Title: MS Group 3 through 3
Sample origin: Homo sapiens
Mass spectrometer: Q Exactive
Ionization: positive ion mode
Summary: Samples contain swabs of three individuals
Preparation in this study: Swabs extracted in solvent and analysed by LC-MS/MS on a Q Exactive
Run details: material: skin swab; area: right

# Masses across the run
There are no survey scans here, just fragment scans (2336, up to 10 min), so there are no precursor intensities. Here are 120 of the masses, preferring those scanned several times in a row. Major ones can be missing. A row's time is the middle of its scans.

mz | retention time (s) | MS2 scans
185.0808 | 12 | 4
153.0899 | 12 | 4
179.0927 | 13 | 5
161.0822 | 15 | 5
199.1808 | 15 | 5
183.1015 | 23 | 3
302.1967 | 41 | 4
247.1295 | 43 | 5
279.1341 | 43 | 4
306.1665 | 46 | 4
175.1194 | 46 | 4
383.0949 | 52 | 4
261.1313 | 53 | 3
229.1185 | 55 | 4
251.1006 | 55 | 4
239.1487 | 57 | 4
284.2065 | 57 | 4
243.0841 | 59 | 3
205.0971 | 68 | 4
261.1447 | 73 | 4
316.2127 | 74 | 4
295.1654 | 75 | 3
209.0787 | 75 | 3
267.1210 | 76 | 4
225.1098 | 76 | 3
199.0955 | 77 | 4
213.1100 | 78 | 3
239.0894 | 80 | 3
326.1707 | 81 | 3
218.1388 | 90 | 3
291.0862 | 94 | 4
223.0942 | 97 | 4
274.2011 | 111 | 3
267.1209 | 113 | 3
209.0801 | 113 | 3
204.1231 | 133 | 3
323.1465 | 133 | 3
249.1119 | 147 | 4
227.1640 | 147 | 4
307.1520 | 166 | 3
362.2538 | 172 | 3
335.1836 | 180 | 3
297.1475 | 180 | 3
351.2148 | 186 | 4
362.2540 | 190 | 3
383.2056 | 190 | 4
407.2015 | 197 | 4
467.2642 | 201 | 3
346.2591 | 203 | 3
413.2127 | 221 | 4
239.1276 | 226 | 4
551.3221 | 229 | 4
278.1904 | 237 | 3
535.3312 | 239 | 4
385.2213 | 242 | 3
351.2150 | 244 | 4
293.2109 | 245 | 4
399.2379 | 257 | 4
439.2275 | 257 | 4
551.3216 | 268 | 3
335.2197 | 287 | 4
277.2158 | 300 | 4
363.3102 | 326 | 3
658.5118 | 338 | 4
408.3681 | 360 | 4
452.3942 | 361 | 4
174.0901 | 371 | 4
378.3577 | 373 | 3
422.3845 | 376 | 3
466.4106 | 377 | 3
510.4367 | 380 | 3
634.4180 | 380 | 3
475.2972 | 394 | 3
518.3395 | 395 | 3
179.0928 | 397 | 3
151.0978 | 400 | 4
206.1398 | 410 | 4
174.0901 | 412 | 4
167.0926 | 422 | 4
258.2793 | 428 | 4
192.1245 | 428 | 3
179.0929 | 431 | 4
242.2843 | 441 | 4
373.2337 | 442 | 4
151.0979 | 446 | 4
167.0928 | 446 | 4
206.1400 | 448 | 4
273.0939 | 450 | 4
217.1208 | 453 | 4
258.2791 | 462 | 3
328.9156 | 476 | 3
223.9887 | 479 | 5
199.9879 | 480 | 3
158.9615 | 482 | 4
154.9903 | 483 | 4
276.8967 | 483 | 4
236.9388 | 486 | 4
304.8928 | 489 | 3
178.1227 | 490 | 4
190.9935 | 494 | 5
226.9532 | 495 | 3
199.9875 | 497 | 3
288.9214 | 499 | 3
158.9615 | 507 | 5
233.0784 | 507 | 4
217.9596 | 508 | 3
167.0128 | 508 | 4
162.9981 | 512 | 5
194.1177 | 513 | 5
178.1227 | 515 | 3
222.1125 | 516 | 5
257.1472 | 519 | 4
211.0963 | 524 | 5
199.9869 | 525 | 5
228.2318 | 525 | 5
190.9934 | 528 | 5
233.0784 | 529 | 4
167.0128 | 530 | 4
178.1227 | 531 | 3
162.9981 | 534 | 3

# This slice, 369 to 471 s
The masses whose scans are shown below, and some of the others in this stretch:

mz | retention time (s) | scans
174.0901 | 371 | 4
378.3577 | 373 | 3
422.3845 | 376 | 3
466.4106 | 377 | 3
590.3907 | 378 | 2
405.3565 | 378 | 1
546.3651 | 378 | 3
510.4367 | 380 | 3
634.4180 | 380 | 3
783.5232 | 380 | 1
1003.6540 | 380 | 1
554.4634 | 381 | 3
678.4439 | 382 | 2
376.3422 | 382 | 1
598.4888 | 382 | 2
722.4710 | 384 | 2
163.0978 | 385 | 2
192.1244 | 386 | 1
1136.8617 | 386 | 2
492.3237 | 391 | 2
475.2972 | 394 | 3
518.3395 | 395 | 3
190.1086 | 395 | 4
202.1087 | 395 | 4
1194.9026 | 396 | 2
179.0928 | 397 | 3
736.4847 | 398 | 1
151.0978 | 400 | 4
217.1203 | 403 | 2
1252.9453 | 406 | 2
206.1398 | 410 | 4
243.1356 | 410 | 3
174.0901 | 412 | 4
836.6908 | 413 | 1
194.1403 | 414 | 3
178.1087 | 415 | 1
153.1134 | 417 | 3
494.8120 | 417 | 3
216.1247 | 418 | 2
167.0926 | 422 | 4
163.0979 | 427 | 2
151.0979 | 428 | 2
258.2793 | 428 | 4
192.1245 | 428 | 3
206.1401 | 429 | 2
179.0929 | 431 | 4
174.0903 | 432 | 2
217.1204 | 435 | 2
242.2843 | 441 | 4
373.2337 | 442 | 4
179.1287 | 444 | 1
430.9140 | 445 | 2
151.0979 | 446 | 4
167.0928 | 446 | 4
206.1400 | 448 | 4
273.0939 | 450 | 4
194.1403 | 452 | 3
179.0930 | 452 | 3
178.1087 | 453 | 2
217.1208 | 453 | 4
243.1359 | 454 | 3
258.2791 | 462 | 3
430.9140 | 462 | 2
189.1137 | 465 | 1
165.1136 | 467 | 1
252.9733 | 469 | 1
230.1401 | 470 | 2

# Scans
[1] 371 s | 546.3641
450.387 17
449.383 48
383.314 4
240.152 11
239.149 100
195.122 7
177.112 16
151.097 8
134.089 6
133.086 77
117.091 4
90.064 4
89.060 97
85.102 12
Ion C25H56NO9S+, likely [M+NH4]+ of C25H52O9S; structure open. (p = 0.92). Likely class: Organic sulfuric acids and derivatives.
Fragment ions:
- 85.102 C6H13+
- 89.060 C4H9O2+
- 133.086 C6H13O3+
- 151.097 C6H15O4+
- 177.112 C8H17O4+
- 195.122 C8H19O5+
- 239.149 C10H23O6+
- 449.383 C25H53O6+
Candidates for C25H52O9S [M+NH4]+, with the chance of each:
- CCCCCCCCCCCCCCCOCCOCCOCCOCCOCCOS(=O)(=O)O 0.47
- something else 0.53

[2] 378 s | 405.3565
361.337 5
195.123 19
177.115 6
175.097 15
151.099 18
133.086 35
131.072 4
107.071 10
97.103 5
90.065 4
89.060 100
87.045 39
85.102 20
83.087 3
Ion C23H49O5+, likely [M+H]+ of C23H48O5; structure open. (p = 0.94).
Fragment ions:
- 85.102 C6H13+
- 87.045 C4H7O2+
- 107.071 C4H11O3+
- 175.097 C8H15O4+
- 195.123 C8H19O5+
Candidates for C23H48O5 [M+H]+, with the chance of each:
- 2-[2-[2-(2-pentadecoxyethoxy)ethoxy]ethoxy]ethanol, CCCCCCCCCCCCCCCOCCOCCOCCOCCO 0.39
- CC(C)CCCC(C)CCCC(C)CCOCCOCCOCCOCCO 0.08
- something else 0.53

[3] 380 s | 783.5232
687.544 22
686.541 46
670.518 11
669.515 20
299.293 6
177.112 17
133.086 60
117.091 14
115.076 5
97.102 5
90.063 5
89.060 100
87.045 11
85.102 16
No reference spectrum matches. No formula scored well. By mass alone: 133.086 C6H13O3+, 117.091 C6H13O2+, 97.102 C7H13+, 89.060 C4H9O2+, 87.045 C4H7O2+, 85.102 C6H13+.

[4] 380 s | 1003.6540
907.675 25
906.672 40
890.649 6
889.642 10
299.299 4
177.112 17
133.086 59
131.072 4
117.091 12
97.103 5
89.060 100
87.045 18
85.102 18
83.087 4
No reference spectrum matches. No formula scored well. By mass alone: 117.091 C6H13O2+, 89.060 C4H9O2+, 87.045 C4H7O2+, 85.102 C6H13+.

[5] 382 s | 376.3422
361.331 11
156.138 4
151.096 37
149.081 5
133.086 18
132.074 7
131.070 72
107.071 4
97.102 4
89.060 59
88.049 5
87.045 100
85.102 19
Ion C21H46NO4+, likely [M+NH4]+ of C21H42O4; structure open. (p = 0.83).
Fragment ions:
- 85.102 C6H13+
- 87.045 C4H7O2+
- 131.070 C6H11O3+
- 149.081 C6H13O4+
- 151.096 C6H15O4+
Candidates for C21H42O4 [M+NH4]+, with the chance of each:
- 2-(2-pentadecoxyethoxy)ethyl acetate, CCCCCCCCCCCCCCCOCCOCCOC(C)=O 0.34
- something else 0.66

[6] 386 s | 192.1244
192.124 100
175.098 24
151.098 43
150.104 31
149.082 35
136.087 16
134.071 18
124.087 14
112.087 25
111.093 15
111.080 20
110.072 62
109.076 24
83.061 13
The ion is C9H14N5+. (p = 0.96).
Fragment ions:
- 83.061 C4H7N2+
- 109.076 C6H9N2+
- 110.072 C5H8N3+
- 112.087 C5H10N3+
- 124.087 C6H10N3+
- 134.071 C7H8N3+
- 136.087 C7H10N3+
- 149.082 C7H9N4+
- 151.098 C7H11N4+
- 175.098 C9H11N4+
- 192.124 C9H14N5+ precursor

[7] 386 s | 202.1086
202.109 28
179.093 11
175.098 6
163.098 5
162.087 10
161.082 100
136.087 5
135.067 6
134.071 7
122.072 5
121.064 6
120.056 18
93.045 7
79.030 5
The ion is C10H12N5+. (p = 0.99).
Fragment ions:
- 79.030 C4H3N2+
- 93.045 C5H5N2+
- 120.056 C6H6N3+
- 122.072 C6H8N3+
- 134.071 C7H8N3+
- 135.067 C6H7N4+
- 136.087 C7H10N3+
- 161.082 C8H9N4+
- 163.098 C8H11N4+
- 175.098 C9H11N4+
- 202.109 C10H12N5+ precursor

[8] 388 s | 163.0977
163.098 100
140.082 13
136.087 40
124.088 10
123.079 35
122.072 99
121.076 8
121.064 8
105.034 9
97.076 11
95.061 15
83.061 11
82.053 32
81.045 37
The ion is C8H11N4+. (p = 1.00).
Fragment ions:
- 81.045 C4H5N2+
- 83.061 C4H7N2+
- 95.061 C5H7N2+
- 97.076 C5H9N2+
- 121.076 C7H9N2+
- 122.072 C6H8N3+
- 124.088 C6H10N3+
- 136.087 C7H10N3+
- 163.098 C8H11N4+ precursor

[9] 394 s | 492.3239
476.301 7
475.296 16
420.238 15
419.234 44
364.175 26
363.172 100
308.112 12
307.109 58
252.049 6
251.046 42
[M+NH4]+ of C28H43O4P; best candidate, uncertain: bis(2,4-ditert-butylphenyl) hydrogen phosphate, CC(C)(C)c1ccc(OP(=O)(O)Oc2ccc(C(C)(C)C)cc2C(C)(C)C)c(C(C)(C)C)c1. (p = 0.64).
Fragment ions:
- 251.046 C12H12O4P+
- 307.109 C16H20O4P+
- 363.172 C20H28O4P+
- 419.234 C24H36O4P+
- 475.296 C28H44O4P+
Candidates for C28H43O4P [M+NH4]+, with the chance of each:
- bis(2,4-ditert-butylphenyl) hydrogen phosphate, CC(C)(C)c1ccc(OP(=O)(O)Oc2ccc(C(C)(C)C)cc2C(C)(C)C)c(C(C)(C)C)c1 0.64
- bis(2,6-ditert-butylphenyl) hydrogen phosphate, CC(C)(C)c1cccc(C(C)(C)C)c1OP(=O)(O)Oc1c(C(C)(C)C)cccc1C(C)(C)C 0.04
- bis(3,5-ditert-butylphenyl) hydrogen phosphate, CC(C)(C)c1cc(OP(=O)(O)Oc2cc(C(C)(C)C)cc(C(C)(C)C)c2)cc(C(C)(C)C)c1 0.03
- something else 0.29

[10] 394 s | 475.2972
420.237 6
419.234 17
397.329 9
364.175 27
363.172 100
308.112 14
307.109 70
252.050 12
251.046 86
Appears at about the same time as scan 9, and the two masses fit one molecule, C28H43O4P, as [M+NH4]+ there and [M+H]+ here. That would make the ion C28H44O4P+.
Fragment ions:
- 251.046 C12H12O4P+
- 307.109 C16H20O4P+
- 363.172 C20H28O4P+
- 419.234 C24H36O4P+

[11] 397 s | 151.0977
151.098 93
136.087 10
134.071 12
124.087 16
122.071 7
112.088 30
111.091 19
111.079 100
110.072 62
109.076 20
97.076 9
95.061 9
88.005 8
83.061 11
The ion is C7H11N4+. (p = 0.99).
Fragment ions:
- 83.061 C4H7N2+
- 95.061 C5H7N2+
- 97.076 C5H9N2+
- 109.076 C6H9N2+
- 110.072 C5H8N3+
- 111.091 C6H11N2+
- 112.088 C5H10N3+
- 122.071 C6H8N3+
- 124.087 C6H10N3+
- 134.071 C7H8N3+
- 151.098 C7H11N4+ precursor

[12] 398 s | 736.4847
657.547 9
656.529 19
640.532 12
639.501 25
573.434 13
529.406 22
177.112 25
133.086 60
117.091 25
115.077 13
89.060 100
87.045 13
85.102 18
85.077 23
Tentatively CCCCCCCCCCCCCCCCOCCOCCOCCOCCOCCOCCOCCOCCOCCOS(=O)(=O)O or a related isomer (C34H70O13S, [M+NH4]+). (p = 0.53).
Fragment ions:
- 85.102 C6H13+
- 89.060 C4H9O2+
- 117.091 C6H13O2+
- 133.086 C6H13O3+
- 177.112 C8H17O4+

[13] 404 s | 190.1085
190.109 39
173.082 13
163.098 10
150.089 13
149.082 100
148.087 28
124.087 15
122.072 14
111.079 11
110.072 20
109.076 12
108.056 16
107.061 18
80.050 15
The ion is C9H12N5+. (p = 0.97).
Fragment ions:
- 80.050 C5H6N+
- 107.061 C6H7N2+
- 108.056 C5H6N3+
- 109.076 C6H9N2+
- 110.072 C5H8N3+
- 122.072 C6H8N3+
- 124.087 C6H10N3+
- 148.087 C8H10N3+
- 149.082 C7H9N4+
- 163.098 C8H11N4+
- 173.082 C9H9N4+
- 190.109 C9H12N5+ precursor

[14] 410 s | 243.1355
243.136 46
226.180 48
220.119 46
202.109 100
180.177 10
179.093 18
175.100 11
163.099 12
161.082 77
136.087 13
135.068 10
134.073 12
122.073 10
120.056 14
The ion is C12H15N6+. This ion alone may not settle the call. (p = 0.97).
Fragment ions:
- 120.056 C6H6N3+
- 136.087 C7H10N3+
- 161.082 C8H9N4+
- 163.099 C8H11N4+
- 202.109 C10H12N5+
- 243.136 C12H15N6+ precursor

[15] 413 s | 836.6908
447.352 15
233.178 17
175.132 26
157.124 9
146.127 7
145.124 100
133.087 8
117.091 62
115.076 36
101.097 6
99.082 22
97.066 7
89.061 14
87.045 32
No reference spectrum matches. No formula scored well. By mass alone: 133.087 C6H13O3+, 117.091 C6H13O2+, 115.076 C6H11O2+.

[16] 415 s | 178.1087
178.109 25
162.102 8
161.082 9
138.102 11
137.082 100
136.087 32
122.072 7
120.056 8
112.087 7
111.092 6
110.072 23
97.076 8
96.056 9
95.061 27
The ion is C8H12N5+. (p = 1.00).
Fragment ions:
- 95.061 C5H7N2+
- 96.056 C4H6N3+
- 97.076 C5H9N2+
- 110.072 C5H8N3+
- 111.092 C6H11N2+
- 112.087 C5H10N3+
- 120.056 C6H6N3+
- 122.072 C6H8N3+
- 136.087 C7H10N3+
- 137.082 C6H9N4+
- 138.102 C7H12N3+
- 161.082 C8H9N4+
- 178.109 C8H12N5+ precursor

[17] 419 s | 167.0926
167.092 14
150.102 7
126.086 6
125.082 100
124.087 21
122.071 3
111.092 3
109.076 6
Ion C7H11N4O+, likely [M+H]+ of C7H10N4O; structure open. (p = 0.95). Likely class: Organonitrogen compounds.
Fragment ions:
- 109.076 C6H9N2+
- 124.087 C6H10N3+
- 125.082 C5H9N4+
- 167.092 C7H11N4O+ precursor
Candidates for C7H10N4O [M+H]+, with the chance of each:
- CC(=O)Nc1nc(C)nc(C)n1 (in silico) 0.06
- CC(=O)Nc1nnc(C)c(C)n1 (in silico) 0.05
- N-[6-(methylamino)pyrimidin-4-yl]acetamide, CNc1cc(NC(C)=O)ncn1 0.04
- something else 0.85

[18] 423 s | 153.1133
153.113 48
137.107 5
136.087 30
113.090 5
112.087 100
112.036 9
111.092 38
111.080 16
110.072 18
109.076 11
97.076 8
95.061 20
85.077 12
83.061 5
Ion formula probably C7H13N4+. (p = 0.84).
Fragment ions:
- 83.061 C4H7N2+
- 85.077 C4H9N2+
- 95.061 C5H7N2+
- 97.076 C5H9N2+
- 109.076 C6H9N2+
- 110.072 C5H8N3+
- 111.092 C6H11N2+
- 112.087 C5H10N3+
- 136.087 C7H10N3+
- 153.113 C7H13N4+ precursor

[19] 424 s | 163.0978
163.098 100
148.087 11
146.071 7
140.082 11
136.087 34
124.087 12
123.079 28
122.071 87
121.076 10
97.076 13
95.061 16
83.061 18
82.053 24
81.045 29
The ion is C8H11N4+. (p = 1.00).
Fragment ions:
- 81.045 C4H5N2+
- 83.061 C4H7N2+
- 95.061 C5H7N2+
- 97.076 C5H9N2+
- 121.076 C7H9N2+
- 122.071 C6H8N3+
- 124.087 C6H10N3+
- 136.087 C7H10N3+
- 146.071 C8H8N3+
- 163.098 C8H11N4+ precursor

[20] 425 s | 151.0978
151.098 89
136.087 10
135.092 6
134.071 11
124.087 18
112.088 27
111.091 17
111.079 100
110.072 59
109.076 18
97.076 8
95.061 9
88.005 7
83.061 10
The ion is C7H11N4+. (p = 0.99).
Fragment ions:
- 83.061 C4H7N2+
- 95.061 C5H7N2+
- 97.076 C5H9N2+
- 109.076 C6H9N2+
- 110.072 C5H8N3+
- 111.091 C6H11N2+
- 112.088 C5H10N3+
- 124.087 C6H10N3+
- 134.071 C7H8N3+
- 151.098 C7H11N4+ precursor

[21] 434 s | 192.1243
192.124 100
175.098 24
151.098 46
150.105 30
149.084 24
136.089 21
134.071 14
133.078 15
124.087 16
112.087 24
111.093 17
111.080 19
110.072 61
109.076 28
The ion is C9H14N5+. (p = 0.96).
Fragment ions:
- 109.076 C6H9N2+
- 110.072 C5H8N3+
- 112.087 C5H10N3+
- 124.087 C6H10N3+
- 134.071 C7H8N3+
- 151.098 C7H11N4+
- 175.098 C9H11N4+
- 192.124 C9H14N5+ precursor

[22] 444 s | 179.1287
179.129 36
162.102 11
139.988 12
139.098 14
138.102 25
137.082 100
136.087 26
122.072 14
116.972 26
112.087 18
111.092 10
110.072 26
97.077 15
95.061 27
The ion is C9H15N4+. (p = 1.00).
Fragment ions:
- 95.061 C5H7N2+
- 97.077 C5H9N2+
- 110.072 C5H8N3+
- 111.092 C6H11N2+
- 112.087 C5H10N3+
- 122.072 C6H8N3+
- 136.087 C7H10N3+
- 137.082 C6H9N4+
- 138.102 C7H12N3+
- 139.098 C6H11N4+
- 162.102 C9H12N3+
- 179.129 C9H15N4+ precursor

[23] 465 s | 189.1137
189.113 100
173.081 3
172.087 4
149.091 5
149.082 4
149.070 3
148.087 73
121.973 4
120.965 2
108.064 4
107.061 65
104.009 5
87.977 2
Ion formula probably C10H13N4+. (p = 0.88).
Fragment ions:
- 107.061 C6H7N2+
- 148.087 C8H10N3+
- 149.082 C7H9N4+
- 172.087 C10H10N3+
- 173.081 C9H9N4+
- 189.113 C10H13N4+ precursor

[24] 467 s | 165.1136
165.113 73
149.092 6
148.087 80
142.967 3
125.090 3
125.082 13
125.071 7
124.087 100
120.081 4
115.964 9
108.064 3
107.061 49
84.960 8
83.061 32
The ion is C8H13N4+. (p = 1.00).
Fragment ions:
- 83.061 C4H7N2+
- 107.061 C6H7N2+
- 124.087 C6H10N3+
- 125.082 C5H9N4+
- 148.087 C8H10N3+
- 165.113 C8H13N4+ precursor

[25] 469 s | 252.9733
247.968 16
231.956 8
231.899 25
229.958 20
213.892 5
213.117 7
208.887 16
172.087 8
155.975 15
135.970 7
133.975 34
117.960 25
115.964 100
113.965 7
Reads as inorganic or metal-containing ion. (p = 0.80)

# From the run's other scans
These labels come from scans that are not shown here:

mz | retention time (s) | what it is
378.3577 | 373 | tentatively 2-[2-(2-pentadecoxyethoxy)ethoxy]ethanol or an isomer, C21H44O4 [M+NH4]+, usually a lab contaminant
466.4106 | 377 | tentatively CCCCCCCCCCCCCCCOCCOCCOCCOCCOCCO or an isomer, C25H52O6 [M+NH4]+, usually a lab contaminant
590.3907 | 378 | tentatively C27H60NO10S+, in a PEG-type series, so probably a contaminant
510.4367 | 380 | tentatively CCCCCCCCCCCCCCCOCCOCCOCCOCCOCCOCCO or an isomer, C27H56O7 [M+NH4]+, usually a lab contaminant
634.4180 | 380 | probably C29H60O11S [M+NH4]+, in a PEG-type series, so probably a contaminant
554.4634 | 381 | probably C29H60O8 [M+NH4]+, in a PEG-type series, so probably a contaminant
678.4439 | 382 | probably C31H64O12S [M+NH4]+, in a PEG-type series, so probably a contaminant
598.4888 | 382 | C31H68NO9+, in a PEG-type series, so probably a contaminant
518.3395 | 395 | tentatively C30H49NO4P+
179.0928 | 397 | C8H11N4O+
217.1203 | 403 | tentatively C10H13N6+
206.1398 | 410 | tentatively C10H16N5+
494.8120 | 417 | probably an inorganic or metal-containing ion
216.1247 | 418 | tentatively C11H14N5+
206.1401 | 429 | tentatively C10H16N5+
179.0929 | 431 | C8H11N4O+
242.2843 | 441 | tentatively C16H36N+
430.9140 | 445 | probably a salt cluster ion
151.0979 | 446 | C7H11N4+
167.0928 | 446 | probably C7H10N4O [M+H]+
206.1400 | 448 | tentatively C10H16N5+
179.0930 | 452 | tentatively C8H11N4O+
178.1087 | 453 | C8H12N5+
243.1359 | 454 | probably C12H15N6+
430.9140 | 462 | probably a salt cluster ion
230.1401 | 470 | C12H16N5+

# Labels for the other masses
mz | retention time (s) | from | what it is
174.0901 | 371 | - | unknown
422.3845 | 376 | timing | probably [M+NH4]+ of the molecule that gives 405.3565 (C23H48O5)
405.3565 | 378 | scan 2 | probably C23H48O5 [M+H]+
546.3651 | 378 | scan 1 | probably C25H52O9S [M+NH4]+, in a PEG-type series, so probably a contaminant
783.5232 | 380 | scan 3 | unknown
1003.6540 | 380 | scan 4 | unknown
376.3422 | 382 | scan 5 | probably C21H42O4 [M+NH4]+
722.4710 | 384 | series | probably a PEG-type polymer or detergent, one of a series with steps of C2H4O
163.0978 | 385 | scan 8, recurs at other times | C8H11N4+ (perhaps background, or a peak's tail)
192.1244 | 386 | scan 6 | C9H14N5+
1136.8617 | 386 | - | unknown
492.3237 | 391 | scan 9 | tentatively bis(2,4-ditert-butylphenyl) hydrogen phosphate, C28H43O4P [M+NH4]+, usually a lab contaminant
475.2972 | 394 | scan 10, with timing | probably [M+H]+ of the molecule that gives 492.3237 (C28H43O4P), usually a lab contaminant
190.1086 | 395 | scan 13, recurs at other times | C9H12N5+ (perhaps background, or a peak's tail)
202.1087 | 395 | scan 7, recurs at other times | C10H12N5+ (perhaps background, or a peak's tail)
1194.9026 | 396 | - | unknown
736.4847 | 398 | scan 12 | tentatively CCCCCCCCCCCCCCCCOCCOCCOCCOCCOCCOCCOCCOCCOCCOS(=O)(=O)O or an isomer, C34H70O13S [M+NH4]+, usually a lab contaminant
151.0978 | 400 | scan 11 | C7H11N4+
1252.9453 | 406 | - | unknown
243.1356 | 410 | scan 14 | probably C12H15N6+
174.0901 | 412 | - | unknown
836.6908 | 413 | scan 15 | unknown
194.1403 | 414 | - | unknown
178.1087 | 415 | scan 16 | C8H12N5+
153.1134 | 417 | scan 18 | tentatively C7H13N4+
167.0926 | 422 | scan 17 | probably C7H10N4O [M+H]+
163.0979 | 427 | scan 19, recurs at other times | C8H11N4+ (perhaps background, or a peak's tail)
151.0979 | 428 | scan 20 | C7H11N4+
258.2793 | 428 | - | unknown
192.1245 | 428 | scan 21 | C9H14N5+
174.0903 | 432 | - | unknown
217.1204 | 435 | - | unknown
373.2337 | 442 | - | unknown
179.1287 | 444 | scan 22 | C9H15N4+
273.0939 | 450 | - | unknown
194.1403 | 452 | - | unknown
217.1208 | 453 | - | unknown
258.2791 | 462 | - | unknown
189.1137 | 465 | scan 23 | tentatively C10H13N4+
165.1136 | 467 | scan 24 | C8H13N4+
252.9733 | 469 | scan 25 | probably an inorganic or metal-containing ion

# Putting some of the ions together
- At 378 s, 2 masses probably come from one molecule, C23H48O5: 405.3565 [M+H]+ and 422.3845 [M+NH4]+.
- At 391 s, 2 masses probably come from one molecule, tentatively bis(2,4-ditert-butylphenyl) hydrogen phosphate (C28H43O4P), usually a lab contaminant: 492.3237 [M+NH4]+ and 475.2972 [M+H]+.